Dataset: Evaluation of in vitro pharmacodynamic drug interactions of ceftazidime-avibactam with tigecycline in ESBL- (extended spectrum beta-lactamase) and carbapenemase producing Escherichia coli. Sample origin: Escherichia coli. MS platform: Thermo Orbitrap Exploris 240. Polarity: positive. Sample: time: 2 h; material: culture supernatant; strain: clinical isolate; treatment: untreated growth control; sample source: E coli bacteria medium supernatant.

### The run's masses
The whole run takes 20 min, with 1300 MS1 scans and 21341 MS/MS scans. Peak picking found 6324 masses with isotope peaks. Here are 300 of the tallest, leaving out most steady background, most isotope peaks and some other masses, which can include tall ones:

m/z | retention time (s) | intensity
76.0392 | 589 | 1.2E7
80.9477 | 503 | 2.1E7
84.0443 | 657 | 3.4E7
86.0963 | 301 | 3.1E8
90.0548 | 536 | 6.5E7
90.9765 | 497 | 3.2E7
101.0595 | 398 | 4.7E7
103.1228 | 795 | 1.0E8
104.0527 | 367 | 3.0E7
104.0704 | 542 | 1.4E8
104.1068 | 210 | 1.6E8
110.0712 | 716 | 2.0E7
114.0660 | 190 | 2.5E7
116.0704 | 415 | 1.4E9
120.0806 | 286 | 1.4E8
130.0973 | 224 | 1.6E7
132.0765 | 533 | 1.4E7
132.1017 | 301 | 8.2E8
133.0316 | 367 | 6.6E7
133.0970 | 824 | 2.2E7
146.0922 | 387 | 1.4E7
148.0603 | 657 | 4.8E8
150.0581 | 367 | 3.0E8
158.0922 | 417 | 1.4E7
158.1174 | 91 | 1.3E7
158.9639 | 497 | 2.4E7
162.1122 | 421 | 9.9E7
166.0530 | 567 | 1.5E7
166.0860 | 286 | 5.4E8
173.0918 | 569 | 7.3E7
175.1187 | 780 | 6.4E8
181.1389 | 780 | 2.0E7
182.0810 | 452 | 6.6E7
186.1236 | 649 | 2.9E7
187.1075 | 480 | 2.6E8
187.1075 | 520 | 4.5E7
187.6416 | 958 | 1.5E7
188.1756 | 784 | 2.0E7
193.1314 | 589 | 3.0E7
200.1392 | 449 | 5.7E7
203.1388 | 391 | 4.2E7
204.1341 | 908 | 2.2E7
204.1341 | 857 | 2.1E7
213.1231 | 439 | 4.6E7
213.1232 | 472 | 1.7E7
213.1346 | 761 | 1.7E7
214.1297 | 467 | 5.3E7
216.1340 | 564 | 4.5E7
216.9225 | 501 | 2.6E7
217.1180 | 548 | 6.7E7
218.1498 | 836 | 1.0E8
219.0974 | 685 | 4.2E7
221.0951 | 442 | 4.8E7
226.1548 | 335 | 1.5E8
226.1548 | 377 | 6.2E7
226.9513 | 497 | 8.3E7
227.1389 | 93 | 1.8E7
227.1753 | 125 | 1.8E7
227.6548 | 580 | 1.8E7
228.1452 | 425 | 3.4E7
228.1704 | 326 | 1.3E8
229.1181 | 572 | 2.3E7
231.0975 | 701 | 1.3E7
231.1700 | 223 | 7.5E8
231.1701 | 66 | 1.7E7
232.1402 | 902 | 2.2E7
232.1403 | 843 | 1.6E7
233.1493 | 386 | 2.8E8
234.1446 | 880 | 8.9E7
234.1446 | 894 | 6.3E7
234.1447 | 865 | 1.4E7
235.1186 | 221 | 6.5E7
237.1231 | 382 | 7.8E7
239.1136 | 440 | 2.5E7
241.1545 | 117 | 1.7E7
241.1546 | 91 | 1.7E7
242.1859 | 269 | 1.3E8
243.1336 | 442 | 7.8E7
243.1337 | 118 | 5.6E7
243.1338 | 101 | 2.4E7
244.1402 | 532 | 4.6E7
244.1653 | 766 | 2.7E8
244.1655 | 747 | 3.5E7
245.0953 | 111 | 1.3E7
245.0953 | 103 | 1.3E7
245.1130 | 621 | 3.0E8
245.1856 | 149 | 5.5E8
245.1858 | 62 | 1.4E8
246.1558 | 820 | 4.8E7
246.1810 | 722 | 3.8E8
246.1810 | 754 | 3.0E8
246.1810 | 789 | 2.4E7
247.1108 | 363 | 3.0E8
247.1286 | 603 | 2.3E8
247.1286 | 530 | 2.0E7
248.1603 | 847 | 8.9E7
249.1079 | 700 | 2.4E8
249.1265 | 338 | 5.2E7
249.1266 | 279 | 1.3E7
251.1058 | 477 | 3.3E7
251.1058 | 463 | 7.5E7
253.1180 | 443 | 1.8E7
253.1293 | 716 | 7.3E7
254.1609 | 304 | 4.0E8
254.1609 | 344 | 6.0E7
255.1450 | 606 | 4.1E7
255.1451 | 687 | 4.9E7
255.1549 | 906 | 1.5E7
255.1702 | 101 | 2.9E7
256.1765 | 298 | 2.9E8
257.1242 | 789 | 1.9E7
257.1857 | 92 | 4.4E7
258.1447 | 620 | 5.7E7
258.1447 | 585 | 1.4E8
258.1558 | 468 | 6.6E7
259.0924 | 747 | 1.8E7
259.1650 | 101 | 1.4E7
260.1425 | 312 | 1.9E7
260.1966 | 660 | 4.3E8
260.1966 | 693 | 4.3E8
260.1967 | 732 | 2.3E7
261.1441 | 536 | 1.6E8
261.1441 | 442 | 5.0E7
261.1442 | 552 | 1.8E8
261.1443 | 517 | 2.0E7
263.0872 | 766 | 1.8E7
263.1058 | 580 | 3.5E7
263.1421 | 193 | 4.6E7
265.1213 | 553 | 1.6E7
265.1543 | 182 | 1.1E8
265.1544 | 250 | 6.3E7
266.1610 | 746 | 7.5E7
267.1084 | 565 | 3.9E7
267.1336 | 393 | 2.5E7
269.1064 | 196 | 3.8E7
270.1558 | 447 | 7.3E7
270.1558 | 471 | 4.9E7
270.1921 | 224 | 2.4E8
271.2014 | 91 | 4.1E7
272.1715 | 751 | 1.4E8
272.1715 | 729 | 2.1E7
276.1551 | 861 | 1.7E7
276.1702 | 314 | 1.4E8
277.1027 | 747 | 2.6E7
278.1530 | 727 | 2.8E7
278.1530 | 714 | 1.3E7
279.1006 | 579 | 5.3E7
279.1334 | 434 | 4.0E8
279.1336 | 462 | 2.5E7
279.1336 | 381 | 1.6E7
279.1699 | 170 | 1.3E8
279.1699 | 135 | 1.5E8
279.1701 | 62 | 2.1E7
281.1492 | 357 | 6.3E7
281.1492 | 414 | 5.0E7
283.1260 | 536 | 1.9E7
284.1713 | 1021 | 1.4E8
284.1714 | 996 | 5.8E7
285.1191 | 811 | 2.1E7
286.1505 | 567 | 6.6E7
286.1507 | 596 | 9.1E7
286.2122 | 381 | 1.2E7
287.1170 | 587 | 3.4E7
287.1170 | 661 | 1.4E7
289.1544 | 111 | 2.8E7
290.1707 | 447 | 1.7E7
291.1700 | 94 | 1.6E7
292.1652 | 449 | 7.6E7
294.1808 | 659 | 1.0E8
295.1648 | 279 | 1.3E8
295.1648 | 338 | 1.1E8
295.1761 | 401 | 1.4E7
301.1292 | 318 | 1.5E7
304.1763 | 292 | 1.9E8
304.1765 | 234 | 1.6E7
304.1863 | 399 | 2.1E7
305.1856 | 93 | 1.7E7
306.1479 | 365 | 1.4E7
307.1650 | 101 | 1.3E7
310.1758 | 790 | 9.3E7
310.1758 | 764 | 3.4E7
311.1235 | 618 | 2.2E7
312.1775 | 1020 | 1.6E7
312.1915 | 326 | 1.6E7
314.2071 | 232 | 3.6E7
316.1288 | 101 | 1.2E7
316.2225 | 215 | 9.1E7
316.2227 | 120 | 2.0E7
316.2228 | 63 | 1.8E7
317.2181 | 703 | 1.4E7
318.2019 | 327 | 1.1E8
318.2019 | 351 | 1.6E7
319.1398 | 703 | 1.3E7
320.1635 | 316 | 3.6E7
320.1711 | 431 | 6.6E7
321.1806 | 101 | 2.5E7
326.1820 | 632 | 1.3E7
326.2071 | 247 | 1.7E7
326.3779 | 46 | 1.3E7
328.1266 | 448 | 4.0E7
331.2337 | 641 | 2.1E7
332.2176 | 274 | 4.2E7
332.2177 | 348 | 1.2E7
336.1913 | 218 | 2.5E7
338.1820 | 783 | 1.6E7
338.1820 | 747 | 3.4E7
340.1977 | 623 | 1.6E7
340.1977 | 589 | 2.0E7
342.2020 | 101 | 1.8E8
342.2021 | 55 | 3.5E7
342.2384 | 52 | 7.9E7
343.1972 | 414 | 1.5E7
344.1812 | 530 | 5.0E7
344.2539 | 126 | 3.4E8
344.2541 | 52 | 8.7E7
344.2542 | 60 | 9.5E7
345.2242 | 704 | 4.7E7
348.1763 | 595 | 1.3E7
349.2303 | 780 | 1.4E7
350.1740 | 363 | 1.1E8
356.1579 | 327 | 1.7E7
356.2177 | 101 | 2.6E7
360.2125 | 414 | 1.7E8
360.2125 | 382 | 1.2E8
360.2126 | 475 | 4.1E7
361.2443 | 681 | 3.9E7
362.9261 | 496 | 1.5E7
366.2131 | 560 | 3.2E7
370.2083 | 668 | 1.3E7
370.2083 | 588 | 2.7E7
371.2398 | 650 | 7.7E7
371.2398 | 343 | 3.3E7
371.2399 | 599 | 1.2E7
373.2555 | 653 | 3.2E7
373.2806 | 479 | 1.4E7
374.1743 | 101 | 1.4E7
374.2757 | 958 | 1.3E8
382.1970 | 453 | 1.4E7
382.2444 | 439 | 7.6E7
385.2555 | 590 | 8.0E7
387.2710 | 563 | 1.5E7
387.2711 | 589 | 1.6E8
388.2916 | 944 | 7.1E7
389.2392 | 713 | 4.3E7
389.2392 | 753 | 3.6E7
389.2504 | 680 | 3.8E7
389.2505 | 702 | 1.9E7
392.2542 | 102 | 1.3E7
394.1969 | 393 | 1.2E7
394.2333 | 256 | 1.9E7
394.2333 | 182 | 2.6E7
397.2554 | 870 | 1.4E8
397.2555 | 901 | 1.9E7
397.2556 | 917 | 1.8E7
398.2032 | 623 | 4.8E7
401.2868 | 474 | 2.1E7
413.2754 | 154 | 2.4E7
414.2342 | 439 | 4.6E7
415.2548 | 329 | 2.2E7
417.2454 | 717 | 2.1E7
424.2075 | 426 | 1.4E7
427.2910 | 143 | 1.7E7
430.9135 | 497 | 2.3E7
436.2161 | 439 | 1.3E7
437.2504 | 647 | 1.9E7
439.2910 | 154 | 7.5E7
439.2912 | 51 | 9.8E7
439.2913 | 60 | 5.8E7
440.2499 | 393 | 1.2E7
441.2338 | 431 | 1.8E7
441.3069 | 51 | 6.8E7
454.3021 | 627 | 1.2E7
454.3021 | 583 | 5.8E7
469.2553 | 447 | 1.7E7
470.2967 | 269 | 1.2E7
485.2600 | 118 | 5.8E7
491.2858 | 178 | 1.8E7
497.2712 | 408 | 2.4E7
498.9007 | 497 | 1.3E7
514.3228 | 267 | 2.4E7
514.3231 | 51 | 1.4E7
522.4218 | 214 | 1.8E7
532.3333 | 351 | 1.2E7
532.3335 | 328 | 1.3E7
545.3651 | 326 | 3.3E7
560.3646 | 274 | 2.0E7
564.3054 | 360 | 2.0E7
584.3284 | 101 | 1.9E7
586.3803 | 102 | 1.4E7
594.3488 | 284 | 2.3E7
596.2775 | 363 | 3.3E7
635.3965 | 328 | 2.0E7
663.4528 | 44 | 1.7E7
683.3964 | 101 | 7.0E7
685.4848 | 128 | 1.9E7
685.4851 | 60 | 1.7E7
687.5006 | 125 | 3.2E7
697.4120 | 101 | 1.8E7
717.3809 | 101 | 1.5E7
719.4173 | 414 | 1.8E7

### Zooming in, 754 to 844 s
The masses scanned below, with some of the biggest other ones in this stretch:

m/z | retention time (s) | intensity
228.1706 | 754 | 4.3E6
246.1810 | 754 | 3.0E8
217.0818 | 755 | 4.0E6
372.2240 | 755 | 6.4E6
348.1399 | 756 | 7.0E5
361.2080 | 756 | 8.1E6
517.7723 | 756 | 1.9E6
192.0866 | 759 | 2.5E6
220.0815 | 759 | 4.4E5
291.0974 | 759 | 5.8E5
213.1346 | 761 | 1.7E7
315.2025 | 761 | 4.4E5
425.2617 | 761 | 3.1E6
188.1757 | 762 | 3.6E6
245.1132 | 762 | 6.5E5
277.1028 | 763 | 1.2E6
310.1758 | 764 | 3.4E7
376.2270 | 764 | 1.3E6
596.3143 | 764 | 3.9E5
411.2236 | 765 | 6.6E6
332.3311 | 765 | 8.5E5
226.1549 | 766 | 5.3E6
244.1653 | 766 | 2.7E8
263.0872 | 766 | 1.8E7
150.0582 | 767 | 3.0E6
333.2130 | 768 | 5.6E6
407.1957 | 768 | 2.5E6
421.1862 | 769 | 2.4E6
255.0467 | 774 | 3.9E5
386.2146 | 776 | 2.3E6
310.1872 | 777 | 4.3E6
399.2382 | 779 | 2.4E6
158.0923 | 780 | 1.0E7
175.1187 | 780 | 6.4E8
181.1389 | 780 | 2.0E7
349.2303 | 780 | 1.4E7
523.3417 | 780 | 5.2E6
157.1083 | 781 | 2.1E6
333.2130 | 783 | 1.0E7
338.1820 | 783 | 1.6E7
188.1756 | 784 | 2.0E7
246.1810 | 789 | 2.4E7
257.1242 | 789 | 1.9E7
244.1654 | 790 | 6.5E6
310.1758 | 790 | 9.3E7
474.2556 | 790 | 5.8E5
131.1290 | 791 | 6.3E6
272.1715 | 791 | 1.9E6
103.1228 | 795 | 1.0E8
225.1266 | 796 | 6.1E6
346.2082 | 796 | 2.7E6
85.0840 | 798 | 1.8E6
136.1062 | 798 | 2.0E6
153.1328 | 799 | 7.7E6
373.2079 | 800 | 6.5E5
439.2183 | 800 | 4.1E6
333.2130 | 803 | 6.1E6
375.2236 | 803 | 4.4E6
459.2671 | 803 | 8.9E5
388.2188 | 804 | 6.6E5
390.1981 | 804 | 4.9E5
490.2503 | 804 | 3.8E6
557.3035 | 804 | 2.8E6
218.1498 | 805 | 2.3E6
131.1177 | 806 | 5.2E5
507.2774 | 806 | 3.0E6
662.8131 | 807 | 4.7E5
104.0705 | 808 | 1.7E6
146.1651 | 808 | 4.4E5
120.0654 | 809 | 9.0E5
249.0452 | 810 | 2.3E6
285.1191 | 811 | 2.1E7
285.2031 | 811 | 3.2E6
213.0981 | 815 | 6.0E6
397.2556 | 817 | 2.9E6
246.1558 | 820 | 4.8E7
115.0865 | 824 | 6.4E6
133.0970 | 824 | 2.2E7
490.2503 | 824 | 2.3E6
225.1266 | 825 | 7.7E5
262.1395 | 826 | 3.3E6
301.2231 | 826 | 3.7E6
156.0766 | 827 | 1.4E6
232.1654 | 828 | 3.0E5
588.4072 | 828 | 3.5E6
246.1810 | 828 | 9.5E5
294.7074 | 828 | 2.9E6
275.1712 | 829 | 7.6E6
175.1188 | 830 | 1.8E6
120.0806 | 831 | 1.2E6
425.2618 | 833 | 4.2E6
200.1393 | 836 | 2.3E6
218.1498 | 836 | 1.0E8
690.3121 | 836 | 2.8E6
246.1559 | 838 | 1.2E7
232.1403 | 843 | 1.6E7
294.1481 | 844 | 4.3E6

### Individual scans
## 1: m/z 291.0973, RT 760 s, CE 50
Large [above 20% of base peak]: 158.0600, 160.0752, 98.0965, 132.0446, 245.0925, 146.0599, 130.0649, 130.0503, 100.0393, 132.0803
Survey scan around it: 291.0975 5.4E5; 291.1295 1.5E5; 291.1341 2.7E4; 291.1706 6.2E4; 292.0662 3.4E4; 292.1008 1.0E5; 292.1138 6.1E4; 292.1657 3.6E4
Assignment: C14H15N2O5+; most likely C14H14N2O5 as [M+H]+. No structure assigned. Confidence 0.85.
Assigned peaks: 100.0393 C4H6NO2+; 130.0503 C5H8NO3+; 130.0649 C9H8N+; 132.0446 C8H6NO+; 132.0803 C9H10N+; 146.0599 C9H8NO+; 158.0600 C10H8NO+; 160.0752 C10H10NO+; 245.0925 C13H13N2O3+ (loss of CH2O2)

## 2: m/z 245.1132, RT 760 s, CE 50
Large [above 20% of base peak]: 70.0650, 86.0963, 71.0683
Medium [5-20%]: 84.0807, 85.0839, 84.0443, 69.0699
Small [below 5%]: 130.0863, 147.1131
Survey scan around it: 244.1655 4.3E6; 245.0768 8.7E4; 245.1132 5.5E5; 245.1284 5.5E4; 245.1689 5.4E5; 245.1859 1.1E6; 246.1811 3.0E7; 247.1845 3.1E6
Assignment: C10H17N2O5+; most likely C10H16N2O5 as [M+H]+. No structure assigned. Confidence 0.97.
Candidates for C10H16N2O5 [M+H]+, with the chance of each: Prolylglutamic acid, O=C(O)CCC(NC(=O)C1CCCN1)C(=O)O, p=0.43; not listed, p=0.57
Assigned peaks: 69.0699 C5H9+; 70.0650 C4H8N+; 84.0443 C4H6NO+; 84.0807 C5H10N+; 86.0963 C5H12N+; 130.0863 C6H12NO2+; 147.1131 C6H15N2O2+ (loss of C4H2O3)

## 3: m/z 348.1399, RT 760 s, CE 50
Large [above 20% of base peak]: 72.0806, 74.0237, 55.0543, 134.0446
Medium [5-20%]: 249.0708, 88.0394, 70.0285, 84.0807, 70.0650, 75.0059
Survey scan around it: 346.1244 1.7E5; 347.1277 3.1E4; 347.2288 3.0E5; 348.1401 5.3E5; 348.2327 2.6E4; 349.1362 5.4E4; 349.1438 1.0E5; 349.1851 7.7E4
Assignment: C13H22N3O8+; most likely C13H21N3O8 as [M+H]+. No structure assigned. Confidence 0.99.
Assigned peaks: 55.0543 C4H7+; 70.0285 C3H4NO+; 70.0650 C4H8N+; 72.0806 C4H10N+; 74.0237 C2H4NO2+; 84.0807 C5H10N+; 88.0394 C3H6NO2+; 134.0446 C4H8NO4+; 249.0708 C8H13N2O7+ (loss of C5H9NO)

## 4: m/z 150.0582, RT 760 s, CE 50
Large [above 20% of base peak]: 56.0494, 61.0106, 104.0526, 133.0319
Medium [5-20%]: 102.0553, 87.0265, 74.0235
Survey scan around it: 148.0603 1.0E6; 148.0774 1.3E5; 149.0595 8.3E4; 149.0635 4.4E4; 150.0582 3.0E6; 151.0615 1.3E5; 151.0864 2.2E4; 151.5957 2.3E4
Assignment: Level 2: Methionine | C5H11NO2S | [M+H]+ | CSCCC(N)C(=O)O.
Assigned peaks: 56.0494 C3H6N+ (loss of C2H6O2S); 61.0106 C2H5S+ (loss of C3H7NO2); 74.0235 C2H4NO2+ (loss of C3H8S); 87.0265 C4H7S+ (loss of CH5NO2); 102.0553 C4H8NO2+ (loss of CH4S); 104.0526 C4H10NS+ (loss of CH2O2); 133.0319 C5H9O2S+ (loss of NH3)

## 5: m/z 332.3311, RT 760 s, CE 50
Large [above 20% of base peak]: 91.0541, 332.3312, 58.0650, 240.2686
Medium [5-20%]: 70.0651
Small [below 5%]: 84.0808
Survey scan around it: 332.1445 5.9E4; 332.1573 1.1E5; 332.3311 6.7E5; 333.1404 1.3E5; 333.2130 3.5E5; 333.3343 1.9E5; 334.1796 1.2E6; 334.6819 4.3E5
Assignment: The ion is C23H42N+. Confidence 1.00.
Assigned peaks: 58.0650 C3H8N+; 70.0651 C4H8N+; 84.0808 C5H10N+; 91.0541 C7H7+; 240.2686 C16H34N+ (loss of C7H8); 332.3312 C23H42N+ precursor

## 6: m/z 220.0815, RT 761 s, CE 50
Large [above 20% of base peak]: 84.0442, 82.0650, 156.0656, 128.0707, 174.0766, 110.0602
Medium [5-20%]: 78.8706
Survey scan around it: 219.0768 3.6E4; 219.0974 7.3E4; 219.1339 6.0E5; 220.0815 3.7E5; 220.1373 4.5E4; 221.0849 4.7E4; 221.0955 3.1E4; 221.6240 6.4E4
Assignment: C8H13NO6, [M+H]+: CC(NC(CCC(=O)O)C(=O)O)C(=O)O or an isomer (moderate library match).
Assigned peaks: 82.0650 C5H8N+; 84.0442 C4H6NO+; 110.0602 C6H8NO+; 128.0707 C6H10NO2+ (loss of C2H4O4); 156.0656 C7H10NO3+ (loss of CH2O2 + H2O); 174.0766 C7H12NO4+ (loss of CH2O2)

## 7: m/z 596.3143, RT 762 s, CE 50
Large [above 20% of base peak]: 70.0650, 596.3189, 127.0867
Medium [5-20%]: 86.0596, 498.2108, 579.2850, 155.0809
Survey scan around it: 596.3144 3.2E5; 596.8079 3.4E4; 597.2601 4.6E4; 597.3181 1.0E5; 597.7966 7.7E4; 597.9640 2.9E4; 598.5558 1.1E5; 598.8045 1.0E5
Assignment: Fragments with one fitting formula: 155.0809 C7H11N2O2+, 127.0867 C6H11N2O+, 86.0596 C4H8NO+, 70.0650 C4H8N+. Possible markers: 70.0650 (proline immonium). Ranked ion formulas (unconfirmed): C33H46N3O5S+, score 0.50; C24H46N5O12+, score 0.08. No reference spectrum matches.

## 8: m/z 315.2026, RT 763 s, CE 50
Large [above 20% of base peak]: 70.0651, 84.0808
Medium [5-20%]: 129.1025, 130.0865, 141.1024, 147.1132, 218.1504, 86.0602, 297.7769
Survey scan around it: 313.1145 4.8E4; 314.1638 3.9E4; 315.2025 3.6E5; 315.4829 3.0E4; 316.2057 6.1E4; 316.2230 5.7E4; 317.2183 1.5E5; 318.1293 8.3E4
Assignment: Formula C14H26N4O4, ion [M+H]+. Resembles alanylprolyllysine (CC(N)C(=O)N1CCCC1C(=O)NC(CCCCN)C(=O)O) but not peak for peak; possibly an isomer.
Assigned peaks: 70.0651 C4H8N+; 84.0808 C5H10N+; 129.1025 C6H13N2O+; 130.0865 C6H12NO2+; 141.1024 C7H13N2O+; 147.1132 C6H15N2O2+

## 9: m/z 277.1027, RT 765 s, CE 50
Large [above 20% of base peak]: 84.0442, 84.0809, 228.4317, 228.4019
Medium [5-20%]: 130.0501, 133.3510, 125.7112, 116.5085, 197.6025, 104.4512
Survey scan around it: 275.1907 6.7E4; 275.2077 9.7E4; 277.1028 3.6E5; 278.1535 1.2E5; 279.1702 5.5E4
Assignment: Tentatively .gamma.-Glutamyl-L-glutamic Acid, NC(CCC(=O)NC(CCC(=O)O)C(=O)O)C(=O)O or a related isomer (C10H16N2O7, [M+H]+). Confidence 0.65.
Candidates for C10H16N2O7 [M+H]+, with the chance of each: .gamma.-Glutamyl-L-glutamic Acid, NC(CCC(=O)NC(CCC(=O)O)C(=O)O)C(=O)O, p=0.16; Glu-glu, NC(CCC(=O)O)C(=O)NC(CCC(=O)O)C(=O)O, p=0.05; not listed, p=0.79
Assigned peaks: 84.0442 C4H6NO+; 84.0809 C5H10N+; 130.0501 C5H8NO3+

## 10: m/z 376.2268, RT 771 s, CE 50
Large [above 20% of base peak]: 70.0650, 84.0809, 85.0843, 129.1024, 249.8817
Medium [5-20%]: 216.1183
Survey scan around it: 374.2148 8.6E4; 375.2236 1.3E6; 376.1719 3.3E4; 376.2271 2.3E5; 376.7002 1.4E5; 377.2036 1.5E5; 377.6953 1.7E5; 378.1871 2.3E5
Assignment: Tentatively Lys-Leu-Asp, CC(C)CC(NC(=O)C(N)CCCCN)C(=O)NC(CC(=O)O)C(=O)O or a related isomer (C16H30N4O6, [M+H]+). The selected precursor is its M+1 isotope peak. Confidence 0.52.

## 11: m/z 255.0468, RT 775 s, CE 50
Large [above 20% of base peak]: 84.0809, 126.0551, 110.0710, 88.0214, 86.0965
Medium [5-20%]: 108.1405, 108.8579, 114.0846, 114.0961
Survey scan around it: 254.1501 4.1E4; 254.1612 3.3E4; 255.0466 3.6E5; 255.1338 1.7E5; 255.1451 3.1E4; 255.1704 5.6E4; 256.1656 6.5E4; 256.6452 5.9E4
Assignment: C7H15N2O4S2+; most likely C7H14N2O4S2 as [M+H]+. No structure assigned. Confidence 0.92.
Candidates for C7H14N2O4S2 [M+H]+, with the chance of each: Djenkolic Acid, NC(CSCSCC(N)C(=O)O)C(=O)O, p=0.44; NC(CCSSCC(N)C(=O)O)C(=O)O, p=0.07; not listed, p=0.49
Assigned peaks: 84.0809 C5H10N+; 86.0965 C5H12N+; 88.0214 C3H6NS+; 126.0551 C6H8NO2+

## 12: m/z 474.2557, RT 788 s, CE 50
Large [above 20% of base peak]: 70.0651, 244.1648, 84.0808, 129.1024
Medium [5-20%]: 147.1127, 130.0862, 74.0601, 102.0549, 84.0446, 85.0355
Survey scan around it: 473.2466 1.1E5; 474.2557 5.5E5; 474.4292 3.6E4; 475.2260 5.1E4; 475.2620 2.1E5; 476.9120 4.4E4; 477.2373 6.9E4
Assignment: The ion is C20H36N5O8+. Confidence 1.00. Likely class: Polypeptides.
Assigned peaks: 70.0651 C4H8N+; 74.0601 C3H8NO+; 84.0446 C4H6NO+; 84.0808 C5H10N+; 102.0549 C4H8NO2+; 129.1024 C6H13N2O+; 130.0862 C6H12NO2+; 147.1127 C6H15N2O2+; 244.1648 C11H22N3O3+

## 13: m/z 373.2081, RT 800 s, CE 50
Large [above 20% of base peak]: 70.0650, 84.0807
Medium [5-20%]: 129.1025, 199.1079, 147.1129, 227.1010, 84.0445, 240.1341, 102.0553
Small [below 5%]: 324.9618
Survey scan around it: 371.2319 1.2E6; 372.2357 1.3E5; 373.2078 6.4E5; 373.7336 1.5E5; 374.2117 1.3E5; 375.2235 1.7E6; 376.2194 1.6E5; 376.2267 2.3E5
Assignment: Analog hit: PyroGlu-Pro-Lys | NCCCCC(NC(=O)C1CCCN1C(=O)C1CCC(=O)N1)C(=O)O | [M+H]+ | delta +18.0106 | +H2O. 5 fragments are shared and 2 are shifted. Ion formula C16H29N4O6+. Probably water added: a hydrated form, or a less dehydrated ion of the same compound; the site is not known. The formula is firmer than the structure.
Assigned peaks: 70.0650 C4H8N+; 84.0445 C4H6NO+; 84.0807 C5H10N+; 102.0553 C4H8NO2+; 129.1025 C6H13N2O+; 147.1129 C6H15N2O2+; 199.1079 C9H15N2O3+

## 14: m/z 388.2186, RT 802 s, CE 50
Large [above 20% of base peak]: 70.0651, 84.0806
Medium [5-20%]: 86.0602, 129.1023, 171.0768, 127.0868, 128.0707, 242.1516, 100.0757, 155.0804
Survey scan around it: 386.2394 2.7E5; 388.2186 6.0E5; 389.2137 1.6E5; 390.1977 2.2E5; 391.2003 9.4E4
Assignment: C16H30N5O6+; most likely C16H29N5O6 as [M+H]+. No structure assigned. Confidence 0.87.
Assigned peaks: 70.0651 C4H8N+; 84.0806 C5H10N+; 86.0602 C4H8NO+; 100.0757 C5H10NO+; 127.0868 C6H11N2O+; 128.0707 C6H10NO2+; 129.1023 C6H13N2O+; 171.0768 C7H11N2O3+

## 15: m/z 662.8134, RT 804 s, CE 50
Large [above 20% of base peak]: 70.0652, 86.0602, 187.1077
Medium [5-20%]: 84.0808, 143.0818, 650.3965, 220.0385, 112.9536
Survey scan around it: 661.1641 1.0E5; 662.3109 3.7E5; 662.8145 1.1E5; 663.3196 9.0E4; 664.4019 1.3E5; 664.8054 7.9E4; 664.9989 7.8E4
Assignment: Fragments with one fitting formula: 143.0818 C6H11N2O2+, 86.0602 C4H8NO+, 84.0808 C5H10N+, 70.0652 C4H8N+. Possible markers: 84.0808 (lysine or pipecolate immonium), 70.0652 (proline immonium). No formula scored well. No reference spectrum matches.

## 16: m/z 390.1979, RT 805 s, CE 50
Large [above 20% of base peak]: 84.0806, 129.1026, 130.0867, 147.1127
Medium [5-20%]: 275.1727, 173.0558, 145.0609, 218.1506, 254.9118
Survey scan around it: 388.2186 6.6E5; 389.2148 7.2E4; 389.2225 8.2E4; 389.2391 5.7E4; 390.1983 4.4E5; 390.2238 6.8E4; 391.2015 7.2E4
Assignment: C15H28N5O7+; most likely C15H27N5O7 as [M+H]+. No structure assigned. Confidence 0.98.
Assigned peaks: 84.0806 C5H10N+; 129.1026 C6H13N2O+; 130.0867 C6H12NO2+; 145.0609 C5H9N2O3+; 147.1127 C6H15N2O2+; 173.0558 C6H9N2O4+; 218.1506 C9H20N3O3+

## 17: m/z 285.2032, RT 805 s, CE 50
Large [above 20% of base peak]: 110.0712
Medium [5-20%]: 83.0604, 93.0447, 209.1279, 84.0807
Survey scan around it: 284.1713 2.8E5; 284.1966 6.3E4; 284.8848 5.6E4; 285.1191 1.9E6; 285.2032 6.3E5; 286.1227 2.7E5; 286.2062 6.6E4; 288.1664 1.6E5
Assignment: Ranked ion formulas (unconfirmed): C12H25N6O2+, score 0.78. If right, neutral C12H24N6O2, [M+H]+. If C12H25N6O2+: peaks explained: 110.0712 C5H8N3+, 93.0447 C5H5N2+, 84.0807 C5H10N+, 83.0604 C4H7N2+. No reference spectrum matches. The spectrum may be mixed.

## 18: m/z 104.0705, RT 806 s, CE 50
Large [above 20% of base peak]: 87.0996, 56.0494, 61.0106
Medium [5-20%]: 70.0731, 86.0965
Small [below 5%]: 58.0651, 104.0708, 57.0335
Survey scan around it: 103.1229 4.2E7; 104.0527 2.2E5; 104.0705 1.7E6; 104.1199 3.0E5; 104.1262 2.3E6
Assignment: C4H10NO2+; most likely C4H9NO2 as [M+H]+. No structure assigned. Some main peaks are unassigned, so the spectrum may be mixed. The spectrum may be mixed.

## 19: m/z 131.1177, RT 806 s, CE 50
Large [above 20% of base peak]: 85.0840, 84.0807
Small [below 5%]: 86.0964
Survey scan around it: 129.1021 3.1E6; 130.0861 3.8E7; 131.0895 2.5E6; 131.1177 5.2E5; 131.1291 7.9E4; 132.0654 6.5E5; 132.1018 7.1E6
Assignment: C6H15N2O+; most likely C6H14N2O as [M+H]+. No structure assigned. Some main peaks are unassigned, so the spectrum may be mixed. The spectrum may be mixed.

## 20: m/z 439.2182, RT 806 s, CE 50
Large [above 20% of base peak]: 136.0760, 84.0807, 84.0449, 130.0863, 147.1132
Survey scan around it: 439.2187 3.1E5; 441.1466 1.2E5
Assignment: C20H31N4O7+; most likely C20H30N4O7 as [M+H]+. No structure assigned. Confidence 0.97. Likely class: Polypeptides.
Candidates for C20H30N4O7 [M+H]+, with the chance of each: Tyr-Glu-Lys, NCCCCC(NC(=O)C(CCC(=O)O)NC(=O)C(N)Cc1ccc(O)cc1)C(=O)O, p=0.13; Glu-Tyr-Lys, NCCCCC(NC(=O)C(Cc1ccc(O)cc1)NC(=O)C(N)CCC(=O)O)C(=O)O, p=0.06; not listed, p=0.81
Assigned peaks: 84.0449 C4H6NO+; 84.0807 C5H10N+; 130.0863 C6H12NO2+; 136.0760 C8H10NO+; 147.1132 C6H15N2O2+

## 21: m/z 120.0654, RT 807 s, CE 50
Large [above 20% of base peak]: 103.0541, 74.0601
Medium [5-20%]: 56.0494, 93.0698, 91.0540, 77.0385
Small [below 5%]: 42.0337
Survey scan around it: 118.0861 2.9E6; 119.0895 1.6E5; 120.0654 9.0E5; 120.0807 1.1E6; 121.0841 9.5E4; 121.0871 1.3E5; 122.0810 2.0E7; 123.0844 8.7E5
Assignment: The ion is C4H10NO3+. The spectrum may be mixed.

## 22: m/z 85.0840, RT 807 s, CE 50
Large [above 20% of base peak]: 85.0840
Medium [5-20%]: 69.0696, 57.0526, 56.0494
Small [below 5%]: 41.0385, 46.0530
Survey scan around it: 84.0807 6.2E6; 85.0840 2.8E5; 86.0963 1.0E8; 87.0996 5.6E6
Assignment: The ion is C5H10N+. The selected precursor is its M+1 isotope peak.

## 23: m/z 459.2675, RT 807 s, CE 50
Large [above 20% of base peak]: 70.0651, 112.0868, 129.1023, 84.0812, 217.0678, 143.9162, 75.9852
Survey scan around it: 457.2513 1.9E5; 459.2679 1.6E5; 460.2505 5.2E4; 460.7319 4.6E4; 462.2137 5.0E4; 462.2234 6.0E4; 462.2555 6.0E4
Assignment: The ion is C18H35N8O6+. A better scan would help confirm this. Confidence 0.97.
Assigned peaks: 70.0651 C4H8N+; 84.0812 C5H10N+; 112.0868 C5H10N3+; 129.1023 C6H13N2O+

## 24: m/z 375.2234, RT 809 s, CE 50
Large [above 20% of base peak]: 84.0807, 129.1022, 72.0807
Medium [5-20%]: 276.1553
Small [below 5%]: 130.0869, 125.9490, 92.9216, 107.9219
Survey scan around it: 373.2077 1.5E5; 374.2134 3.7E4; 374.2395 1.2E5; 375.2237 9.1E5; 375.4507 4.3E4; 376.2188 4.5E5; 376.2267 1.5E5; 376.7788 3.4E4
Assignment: C16H31N4O6+; most likely C16H30N4O6 as [M+H]+. No structure assigned. Confidence 0.97.
Assigned peaks: 72.0807 C4H10N+; 84.0807 C5H10N+; 129.1022 C6H13N2O+; 130.0869 C6H12NO2+; 276.1553 C11H22N3O5+ (loss of C5H9NO)

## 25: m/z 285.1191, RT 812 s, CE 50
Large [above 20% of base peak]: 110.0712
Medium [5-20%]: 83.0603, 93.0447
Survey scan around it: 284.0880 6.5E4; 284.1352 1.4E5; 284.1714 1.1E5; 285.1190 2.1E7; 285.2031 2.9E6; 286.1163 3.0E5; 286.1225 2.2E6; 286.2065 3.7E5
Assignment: C11H17N4O5+; most likely C11H16N4O5 as [M+H]+. No structure assigned. Confidence 0.98.
Candidates for C11H16N4O5 [M+H]+, with the chance of each: Glutamylhistidine, NC(CCC(=O)O)C(=O)NC(Cc1c[nH]cn1)C(=O)O, p=0.23; not listed, p=0.77
Assigned peaks: 83.0603 C4H7N2+; 93.0447 C5H5N2+; 110.0712 C5H8N3+

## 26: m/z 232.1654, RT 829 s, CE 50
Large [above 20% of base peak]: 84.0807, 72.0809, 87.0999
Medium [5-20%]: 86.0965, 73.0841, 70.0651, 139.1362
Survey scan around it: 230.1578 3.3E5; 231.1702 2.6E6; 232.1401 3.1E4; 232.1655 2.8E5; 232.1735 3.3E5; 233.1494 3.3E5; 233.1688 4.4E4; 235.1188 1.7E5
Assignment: The ion is C10H22N3O3+. Confidence 0.98. Likely class: Carboxylic acids and derivatives.
Assigned peaks: 70.0651 C4H8N+; 72.0809 C4H10N+; 84.0807 C5H10N+; 86.0965 C5H12N+

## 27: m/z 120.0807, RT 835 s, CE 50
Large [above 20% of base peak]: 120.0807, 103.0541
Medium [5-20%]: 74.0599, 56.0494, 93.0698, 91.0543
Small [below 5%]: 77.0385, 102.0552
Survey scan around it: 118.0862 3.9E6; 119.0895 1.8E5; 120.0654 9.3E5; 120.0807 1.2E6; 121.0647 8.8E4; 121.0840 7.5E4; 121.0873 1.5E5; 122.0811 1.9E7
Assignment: The ion is C8H10N+. May be an in-source fragment. Confidence 1.00.
Assigned peaks: 56.0494 C3H6N+ (loss of C5H4); 77.0385 C6H5+ (loss of C2H5N); 91.0543 C7H7+ (loss of CH3N); 93.0698 C7H9+ (loss of HCN); 103.0541 C8H7+ (loss of NH3); 120.0807 C8H10N+ precursor

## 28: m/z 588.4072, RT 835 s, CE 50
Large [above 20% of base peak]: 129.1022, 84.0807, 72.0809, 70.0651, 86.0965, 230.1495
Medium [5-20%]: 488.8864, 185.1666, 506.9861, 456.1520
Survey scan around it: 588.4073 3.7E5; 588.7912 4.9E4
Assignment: C27H54N7O7+; most likely C27H53N7O7 as [M+H]+. No structure assigned. Confidence 0.96.
Candidates for C27H53N7O7 [M+H]+, with the chance of each: CCC(C)C(NC(=O)C(N)C(C)C)C(=O)NC(C(=O)NC(CCCCN)C(=O)NC(CCCCN)C(=O)O)C(C)O (in silico), p=0.15; not listed, p=0.85
Assigned peaks: 70.0651 C4H8N+; 72.0809 C4H10N+; 84.0807 C5H10N+; 86.0965 C5H12N+; 129.1022 C6H13N2O+; 230.1495 C10H20N3O3+

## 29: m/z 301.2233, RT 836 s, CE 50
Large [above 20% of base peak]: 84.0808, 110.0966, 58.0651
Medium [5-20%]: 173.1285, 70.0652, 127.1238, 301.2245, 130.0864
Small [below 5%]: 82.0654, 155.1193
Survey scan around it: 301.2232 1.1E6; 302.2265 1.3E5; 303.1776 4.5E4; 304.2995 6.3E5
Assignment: C14H29N4O3+; most likely C14H28N4O3 as [M+H]+. No structure assigned. Confidence 0.85.
Assigned peaks: 58.0651 C3H8N+; 70.0652 C4H8N+; 82.0654 C5H8N+; 84.0808 C5H10N+; 110.0966 C7H12N+; 127.1238 C7H15N2+; 130.0864 C6H12NO2+; 173.1285 C8H17N2O2+; 301.2245 C14H29N4O3+ precursor

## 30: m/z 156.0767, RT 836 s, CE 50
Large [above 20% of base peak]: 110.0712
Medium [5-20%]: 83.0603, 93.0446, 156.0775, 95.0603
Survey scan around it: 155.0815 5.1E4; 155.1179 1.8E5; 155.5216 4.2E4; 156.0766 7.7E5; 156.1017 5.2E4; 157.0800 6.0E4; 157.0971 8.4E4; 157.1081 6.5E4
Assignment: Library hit: histidine; C6H9N3O2; [M+H]+; NC(Cc1cnc[nH]1)C(=O)O.
Assigned peaks: 83.0603 C4H7N2+ (*Cc1cnc[nH]1); 93.0446 C5H5N2+ (loss of CH5NO2); 95.0603 C5H7N2+ (loss of CH3NO2); 110.0712 C5H8N3+ histidine immonium; 156.0775 C6H10N3O2+ precursor

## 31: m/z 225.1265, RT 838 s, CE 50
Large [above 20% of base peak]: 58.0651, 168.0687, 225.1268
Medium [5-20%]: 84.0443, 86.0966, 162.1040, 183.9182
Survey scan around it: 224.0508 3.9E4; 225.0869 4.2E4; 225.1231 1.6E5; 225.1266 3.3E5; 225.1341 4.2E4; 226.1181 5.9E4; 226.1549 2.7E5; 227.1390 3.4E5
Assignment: The ion is C8H21N2O3S+. Confidence 1.00.
Assigned peaks: 58.0651 C3H8N+; 84.0443 C4H6NO+; 86.0966 C5H12N+; 168.0687 C5H14NO3S+ (loss of C3H7N); 225.1268 C8H21N2O3S+ precursor

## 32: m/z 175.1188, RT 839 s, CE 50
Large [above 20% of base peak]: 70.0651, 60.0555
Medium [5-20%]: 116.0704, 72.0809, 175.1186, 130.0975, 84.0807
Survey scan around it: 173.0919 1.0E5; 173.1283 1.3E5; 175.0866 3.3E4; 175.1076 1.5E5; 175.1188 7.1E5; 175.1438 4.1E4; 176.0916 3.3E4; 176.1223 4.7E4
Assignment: Arginine, C6H14N4O2, [M+H]+, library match (level 2). SMILES N=C(N)NCCCC(N)C(=O)O.
Assigned peaks: 70.0651 C4H8N+; 72.0809 C4H10N+; 116.0704 C5H10NO2+ (*CCCC(N)C(=O)O); 130.0975 C5H12N3O+ (loss of CH3NO); 175.1186 C6H15N4O2+ precursor

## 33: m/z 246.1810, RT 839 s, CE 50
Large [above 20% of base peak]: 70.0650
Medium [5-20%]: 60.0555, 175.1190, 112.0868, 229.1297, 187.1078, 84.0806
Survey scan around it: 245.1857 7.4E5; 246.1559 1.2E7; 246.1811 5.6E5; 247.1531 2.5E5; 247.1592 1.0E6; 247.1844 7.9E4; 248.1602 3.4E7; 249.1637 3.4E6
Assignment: The ion is C11H24N3O3+. Confidence 0.98.
Assigned peaks: 70.0650 C4H8N+; 84.0806 C5H10N+; 112.0868 C5H10N3+; 187.1078 C8H15N2O3+ (loss of C3H9N)

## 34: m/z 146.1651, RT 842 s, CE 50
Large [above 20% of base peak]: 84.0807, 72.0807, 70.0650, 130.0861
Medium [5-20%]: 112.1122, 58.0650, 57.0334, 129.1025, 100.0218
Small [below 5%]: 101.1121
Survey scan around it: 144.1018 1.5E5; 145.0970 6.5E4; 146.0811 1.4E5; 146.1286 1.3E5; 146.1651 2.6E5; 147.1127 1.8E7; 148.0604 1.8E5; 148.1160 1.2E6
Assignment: [M+H]+ of C7H19N3, probably spermidine, NCCCCNCCCN. Confidence 0.88. The spectrum may be mixed.
Candidates for C7H19N3 [M+H]+, with the chance of each: spermidine, NCCCCNCCCN, p=0.88; not listed, p=0.12
Assigned peaks: 58.0650 C3H8N+ (loss of C4H12N2); 70.0650 C4H8N+; 72.0807 C4H10N+ (*CCCCN)

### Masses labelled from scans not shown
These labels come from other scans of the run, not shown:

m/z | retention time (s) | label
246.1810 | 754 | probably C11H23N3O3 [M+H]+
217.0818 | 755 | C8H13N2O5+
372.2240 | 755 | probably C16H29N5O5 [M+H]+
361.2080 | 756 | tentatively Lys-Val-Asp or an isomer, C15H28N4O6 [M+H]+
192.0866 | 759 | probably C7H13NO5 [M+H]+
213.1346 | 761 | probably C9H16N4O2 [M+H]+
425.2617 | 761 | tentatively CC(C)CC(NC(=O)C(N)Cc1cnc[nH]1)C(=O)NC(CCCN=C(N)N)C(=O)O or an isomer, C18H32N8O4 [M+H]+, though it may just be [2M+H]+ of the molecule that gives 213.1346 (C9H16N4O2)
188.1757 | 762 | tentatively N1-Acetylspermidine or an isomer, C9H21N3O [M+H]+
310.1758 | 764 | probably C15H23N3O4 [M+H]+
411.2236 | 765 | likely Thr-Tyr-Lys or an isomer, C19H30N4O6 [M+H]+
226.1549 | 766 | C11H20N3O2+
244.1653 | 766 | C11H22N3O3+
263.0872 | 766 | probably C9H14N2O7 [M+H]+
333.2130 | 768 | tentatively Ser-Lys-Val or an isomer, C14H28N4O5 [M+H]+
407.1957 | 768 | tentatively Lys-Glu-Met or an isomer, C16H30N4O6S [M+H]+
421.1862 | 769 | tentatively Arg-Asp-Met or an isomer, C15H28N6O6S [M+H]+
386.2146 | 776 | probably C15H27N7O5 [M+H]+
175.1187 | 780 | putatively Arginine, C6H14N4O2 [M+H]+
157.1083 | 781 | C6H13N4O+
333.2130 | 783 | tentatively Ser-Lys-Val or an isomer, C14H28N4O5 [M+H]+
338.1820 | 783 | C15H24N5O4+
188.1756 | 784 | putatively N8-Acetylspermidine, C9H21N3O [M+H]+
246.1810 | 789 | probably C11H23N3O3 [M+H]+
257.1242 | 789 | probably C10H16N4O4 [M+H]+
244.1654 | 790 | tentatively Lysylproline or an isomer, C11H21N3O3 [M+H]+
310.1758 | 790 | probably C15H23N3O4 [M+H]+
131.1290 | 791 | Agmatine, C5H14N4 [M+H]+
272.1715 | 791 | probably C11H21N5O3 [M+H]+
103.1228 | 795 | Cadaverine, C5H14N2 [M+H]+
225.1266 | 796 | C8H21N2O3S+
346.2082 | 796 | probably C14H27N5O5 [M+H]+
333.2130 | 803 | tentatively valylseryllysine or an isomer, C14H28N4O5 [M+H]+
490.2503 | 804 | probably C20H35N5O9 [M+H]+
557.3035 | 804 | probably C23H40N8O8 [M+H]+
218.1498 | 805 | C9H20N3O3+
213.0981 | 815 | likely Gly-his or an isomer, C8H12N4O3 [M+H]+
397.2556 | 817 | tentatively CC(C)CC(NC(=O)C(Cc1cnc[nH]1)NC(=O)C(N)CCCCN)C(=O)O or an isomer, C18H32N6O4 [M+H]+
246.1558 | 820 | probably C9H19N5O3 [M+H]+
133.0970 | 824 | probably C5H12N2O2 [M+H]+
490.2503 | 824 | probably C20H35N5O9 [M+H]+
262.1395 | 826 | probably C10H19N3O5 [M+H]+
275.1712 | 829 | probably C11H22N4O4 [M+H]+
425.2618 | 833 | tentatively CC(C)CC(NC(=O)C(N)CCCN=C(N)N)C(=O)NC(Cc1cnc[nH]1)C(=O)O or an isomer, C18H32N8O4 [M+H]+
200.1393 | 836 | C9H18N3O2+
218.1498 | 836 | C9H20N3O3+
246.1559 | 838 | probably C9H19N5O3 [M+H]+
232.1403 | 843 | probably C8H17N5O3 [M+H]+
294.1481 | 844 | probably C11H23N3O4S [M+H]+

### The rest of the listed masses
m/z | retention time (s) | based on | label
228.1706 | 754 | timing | probably [M+H-H2O]+ of the molecule that gives 246.1810 (C11H23N3O3)
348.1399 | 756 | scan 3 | probably C13H21N3O8 [M+H]+
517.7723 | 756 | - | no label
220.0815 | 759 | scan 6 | tentatively CC(NC(CCC(=O)O)C(=O)O)C(=O)O or an isomer, C8H13NO6 [M+H]+
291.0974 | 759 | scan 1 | probably C14H14N2O5 [M+H]+
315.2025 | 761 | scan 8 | tentatively alanylprolyllysine or an isomer, C14H26N4O4 [M+H]+
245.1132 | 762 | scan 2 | probably C10H16N2O5 [M+H]+
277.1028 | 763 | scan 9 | tentatively .gamma.-Glutamyl-L-glutamic Acid or an isomer, C10H16N2O7 [M+H]+
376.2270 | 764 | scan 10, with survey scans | probably an isotope peak of 375.2237
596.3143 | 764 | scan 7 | no label
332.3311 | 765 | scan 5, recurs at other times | C23H42N+ (perhaps background, or a peak's tail)
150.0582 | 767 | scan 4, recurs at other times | putatively Methionine, C5H11NO2S [M+H]+ (perhaps background, or a peak's tail)
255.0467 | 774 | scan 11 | probably C7H14N2O4S2 [M+H]+
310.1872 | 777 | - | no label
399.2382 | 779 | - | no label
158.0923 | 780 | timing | probably [M+H-NH3]+ of the molecule that gives 175.1187 (putatively Arginine)
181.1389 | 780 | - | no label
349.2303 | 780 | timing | probably [2M+H]+ of the molecule that gives 175.1187 (putatively Arginine)
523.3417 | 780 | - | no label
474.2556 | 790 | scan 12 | C20H36N5O8+
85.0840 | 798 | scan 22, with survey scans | probably an isotope peak of 84.0807
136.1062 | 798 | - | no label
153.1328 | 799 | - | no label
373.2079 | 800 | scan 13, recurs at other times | C16H29N4O6+ (perhaps background, or a peak's tail)
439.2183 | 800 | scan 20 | probably C20H30N4O7 [M+H]+
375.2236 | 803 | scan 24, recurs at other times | probably C16H30N4O6 [M+H]+ (perhaps background, or a peak's tail)
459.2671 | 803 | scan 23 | probably C18H35N8O6+
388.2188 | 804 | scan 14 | probably C16H29N5O6 [M+H]+
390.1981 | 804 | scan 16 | probably C15H27N5O7 [M+H]+
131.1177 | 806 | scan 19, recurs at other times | probably C6H14N2O [M+H]+ (the spectrum may be mixed) (perhaps background, or a peak's tail)
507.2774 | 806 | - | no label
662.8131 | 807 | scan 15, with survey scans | probably an isotope peak of 662.3116
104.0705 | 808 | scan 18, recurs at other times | probably C4H9NO2 [M+H]+ (the spectrum may be mixed) (perhaps background, or a peak's tail)
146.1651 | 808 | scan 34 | likely spermidine, C7H19N3 [M+H]+ (the spectrum may be mixed)
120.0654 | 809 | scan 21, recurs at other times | probably C4H10NO3+ (the spectrum may be mixed) (perhaps background, or a peak's tail)
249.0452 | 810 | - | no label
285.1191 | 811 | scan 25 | probably C11H16N4O5 [M+H]+
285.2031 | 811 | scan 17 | no label
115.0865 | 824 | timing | probably [M+H-H2O]+ of the molecule that gives 133.0970 (C5H12N2O2)
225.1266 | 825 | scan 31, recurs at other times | C8H21N2O3S+ (perhaps background, or a peak's tail)
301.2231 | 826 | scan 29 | probably C14H28N4O3 [M+H]+
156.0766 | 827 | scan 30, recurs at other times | putatively histidine, C6H9N3O2 [M+H]+ (perhaps background, or a peak's tail)
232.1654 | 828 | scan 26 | C10H22N3O3+
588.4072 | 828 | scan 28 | probably C27H53N7O7 [M+H]+
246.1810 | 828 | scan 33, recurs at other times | C11H24N3O3+ (perhaps background, or a peak's tail)
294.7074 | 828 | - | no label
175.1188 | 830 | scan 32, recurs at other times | putatively Arginine, C6H14N4O2 [M+H]+ (perhaps background, or a peak's tail)
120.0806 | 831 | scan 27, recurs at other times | C8H10N+ (perhaps background, or a peak's tail)
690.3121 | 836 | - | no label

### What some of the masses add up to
- At 754 s, 2 masses probably come from one molecule, C11H23N3O3: 246.1810 [M+H]+ and 228.1706 [M+H-H2O]+.
- At 780 s, 3 masses probably come from one molecule, putatively Arginine (C6H14N4O2): 175.1187 [M+H]+, 349.2303 [2M+H]+ and 158.0923 [M+H-NH3]+.
- At 824 s, 2 masses probably come from one molecule, C5H12N2O2: 133.0970 [M+H]+ and 115.0865 [M+H-H2O]+.